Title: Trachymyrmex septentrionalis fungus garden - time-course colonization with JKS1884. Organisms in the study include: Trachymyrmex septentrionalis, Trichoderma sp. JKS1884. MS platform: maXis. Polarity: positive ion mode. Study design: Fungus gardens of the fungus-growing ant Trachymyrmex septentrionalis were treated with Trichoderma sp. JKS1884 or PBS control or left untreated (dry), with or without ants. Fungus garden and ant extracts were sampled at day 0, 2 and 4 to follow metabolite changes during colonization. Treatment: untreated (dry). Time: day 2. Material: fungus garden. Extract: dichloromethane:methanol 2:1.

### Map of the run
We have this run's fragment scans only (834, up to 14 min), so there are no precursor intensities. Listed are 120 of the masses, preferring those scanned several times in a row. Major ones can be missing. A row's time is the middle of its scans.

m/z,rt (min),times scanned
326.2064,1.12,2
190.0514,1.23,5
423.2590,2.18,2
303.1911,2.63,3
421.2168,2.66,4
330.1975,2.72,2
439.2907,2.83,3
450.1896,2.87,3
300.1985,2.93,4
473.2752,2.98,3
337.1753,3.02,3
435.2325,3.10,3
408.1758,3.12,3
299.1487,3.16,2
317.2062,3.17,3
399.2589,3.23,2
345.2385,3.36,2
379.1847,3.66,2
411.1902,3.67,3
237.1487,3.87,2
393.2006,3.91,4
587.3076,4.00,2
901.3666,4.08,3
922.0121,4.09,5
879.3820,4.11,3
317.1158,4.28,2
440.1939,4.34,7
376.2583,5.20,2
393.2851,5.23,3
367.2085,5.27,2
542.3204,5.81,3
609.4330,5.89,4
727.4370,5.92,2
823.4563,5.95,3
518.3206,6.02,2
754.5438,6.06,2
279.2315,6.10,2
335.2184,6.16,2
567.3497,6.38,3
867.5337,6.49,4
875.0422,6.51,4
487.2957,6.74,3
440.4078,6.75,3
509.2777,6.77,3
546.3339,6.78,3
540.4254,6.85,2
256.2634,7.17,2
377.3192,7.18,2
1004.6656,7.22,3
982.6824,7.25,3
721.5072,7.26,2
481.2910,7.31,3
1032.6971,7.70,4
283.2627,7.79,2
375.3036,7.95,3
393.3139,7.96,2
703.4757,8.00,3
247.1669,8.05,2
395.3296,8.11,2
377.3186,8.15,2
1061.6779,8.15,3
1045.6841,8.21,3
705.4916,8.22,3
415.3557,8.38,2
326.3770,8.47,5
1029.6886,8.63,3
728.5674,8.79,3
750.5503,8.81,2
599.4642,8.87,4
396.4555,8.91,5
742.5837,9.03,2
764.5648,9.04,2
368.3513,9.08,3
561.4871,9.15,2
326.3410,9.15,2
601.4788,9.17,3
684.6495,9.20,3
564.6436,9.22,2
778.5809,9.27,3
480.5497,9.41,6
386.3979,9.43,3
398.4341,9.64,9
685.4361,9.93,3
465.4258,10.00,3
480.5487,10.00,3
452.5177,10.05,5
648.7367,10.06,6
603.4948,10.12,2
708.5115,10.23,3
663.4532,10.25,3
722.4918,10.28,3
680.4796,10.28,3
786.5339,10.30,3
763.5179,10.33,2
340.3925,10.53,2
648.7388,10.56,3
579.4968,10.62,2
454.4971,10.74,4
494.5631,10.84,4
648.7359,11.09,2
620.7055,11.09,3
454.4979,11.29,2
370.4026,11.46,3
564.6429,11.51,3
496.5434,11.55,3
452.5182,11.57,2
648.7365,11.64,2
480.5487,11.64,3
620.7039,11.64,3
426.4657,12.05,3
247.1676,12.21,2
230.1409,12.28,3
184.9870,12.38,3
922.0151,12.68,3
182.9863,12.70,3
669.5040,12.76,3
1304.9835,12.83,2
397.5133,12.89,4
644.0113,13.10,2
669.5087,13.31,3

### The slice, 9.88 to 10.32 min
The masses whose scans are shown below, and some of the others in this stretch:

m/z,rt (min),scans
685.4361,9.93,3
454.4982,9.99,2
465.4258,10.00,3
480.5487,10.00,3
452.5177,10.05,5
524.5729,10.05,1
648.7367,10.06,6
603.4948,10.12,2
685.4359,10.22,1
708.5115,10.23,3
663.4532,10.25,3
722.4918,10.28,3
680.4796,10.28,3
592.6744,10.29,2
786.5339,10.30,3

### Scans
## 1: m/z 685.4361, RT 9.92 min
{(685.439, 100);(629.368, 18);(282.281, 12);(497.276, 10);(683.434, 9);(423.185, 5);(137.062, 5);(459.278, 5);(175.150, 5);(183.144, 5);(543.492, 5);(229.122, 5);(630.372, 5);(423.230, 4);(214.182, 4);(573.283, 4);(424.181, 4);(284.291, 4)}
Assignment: Ion formula C42H63NaO4P+; adduct and structure open. This ion alone may not settle the call.

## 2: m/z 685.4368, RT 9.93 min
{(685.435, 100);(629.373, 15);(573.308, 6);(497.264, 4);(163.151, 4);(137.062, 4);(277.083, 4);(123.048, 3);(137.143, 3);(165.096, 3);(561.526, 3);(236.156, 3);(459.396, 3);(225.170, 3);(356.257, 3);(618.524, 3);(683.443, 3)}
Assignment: Tentative composition C42H63NaO4P+. This ion alone may not settle the call.

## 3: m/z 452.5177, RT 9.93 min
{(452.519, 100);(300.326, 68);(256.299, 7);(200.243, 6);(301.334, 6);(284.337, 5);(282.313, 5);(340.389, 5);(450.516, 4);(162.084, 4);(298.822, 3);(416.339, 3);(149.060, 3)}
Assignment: Tentative composition C31H66N+. This scan alone may not settle the call.

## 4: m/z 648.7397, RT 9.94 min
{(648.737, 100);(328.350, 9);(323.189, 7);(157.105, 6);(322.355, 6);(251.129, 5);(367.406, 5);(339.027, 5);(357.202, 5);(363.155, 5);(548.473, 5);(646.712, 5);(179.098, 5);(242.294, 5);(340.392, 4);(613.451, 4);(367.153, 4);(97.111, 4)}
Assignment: Tentative composition C45H94N+. This scan alone may not settle the call.

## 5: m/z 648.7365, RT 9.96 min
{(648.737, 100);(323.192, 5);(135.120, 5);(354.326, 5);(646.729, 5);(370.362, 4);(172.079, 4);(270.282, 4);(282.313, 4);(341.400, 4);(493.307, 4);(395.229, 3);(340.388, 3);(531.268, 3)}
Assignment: Tentative composition C45H94N+. This scan alone may not settle the call.

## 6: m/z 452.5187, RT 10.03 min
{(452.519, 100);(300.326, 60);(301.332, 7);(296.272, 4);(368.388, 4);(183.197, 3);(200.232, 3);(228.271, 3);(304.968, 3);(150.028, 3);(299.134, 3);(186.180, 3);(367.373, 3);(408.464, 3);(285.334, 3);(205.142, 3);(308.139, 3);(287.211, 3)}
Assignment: Tentative composition C31H66N+. This scan alone may not settle the call.

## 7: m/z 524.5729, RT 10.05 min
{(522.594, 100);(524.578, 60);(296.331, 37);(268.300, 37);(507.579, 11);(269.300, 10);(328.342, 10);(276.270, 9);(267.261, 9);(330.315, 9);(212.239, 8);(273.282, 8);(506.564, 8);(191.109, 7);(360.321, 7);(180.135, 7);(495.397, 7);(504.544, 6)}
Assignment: Tentative composition C35H74NO+. This scan alone may not settle the call.

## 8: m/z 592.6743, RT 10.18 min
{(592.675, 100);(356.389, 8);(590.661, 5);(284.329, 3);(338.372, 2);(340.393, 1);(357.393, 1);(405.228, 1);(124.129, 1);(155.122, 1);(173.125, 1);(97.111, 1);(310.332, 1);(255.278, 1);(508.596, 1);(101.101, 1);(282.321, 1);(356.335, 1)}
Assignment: Tentative composition C41H86N+. This scan alone may not settle the call.

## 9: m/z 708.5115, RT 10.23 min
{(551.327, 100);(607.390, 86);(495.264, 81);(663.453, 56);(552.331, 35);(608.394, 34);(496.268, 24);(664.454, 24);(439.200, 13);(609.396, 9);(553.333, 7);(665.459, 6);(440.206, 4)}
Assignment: Candidate ion formulas, none certain: C37H75NO9P+ 0.12.

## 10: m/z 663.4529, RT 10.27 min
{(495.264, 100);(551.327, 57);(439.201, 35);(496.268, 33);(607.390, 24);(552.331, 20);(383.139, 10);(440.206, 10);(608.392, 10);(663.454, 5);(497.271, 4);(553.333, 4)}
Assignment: Tentative composition C42H64O4P+. This ion alone may not settle the call.

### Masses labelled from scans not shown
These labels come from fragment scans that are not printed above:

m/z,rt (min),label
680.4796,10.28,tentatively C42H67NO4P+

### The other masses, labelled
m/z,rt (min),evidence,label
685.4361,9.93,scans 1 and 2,probably C42H63NaO4P+
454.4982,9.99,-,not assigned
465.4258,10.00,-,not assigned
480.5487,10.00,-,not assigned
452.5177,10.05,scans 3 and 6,tentatively C31H66N+
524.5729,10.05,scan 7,tentatively C35H74NO+
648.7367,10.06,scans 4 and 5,tentatively C45H94N+
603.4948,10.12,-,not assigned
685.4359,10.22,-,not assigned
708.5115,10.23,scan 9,not assigned
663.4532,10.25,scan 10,tentatively C42H64O4P+
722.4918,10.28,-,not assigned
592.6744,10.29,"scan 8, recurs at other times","tentatively C41H86N+ (perhaps background, or a peak's tail)"
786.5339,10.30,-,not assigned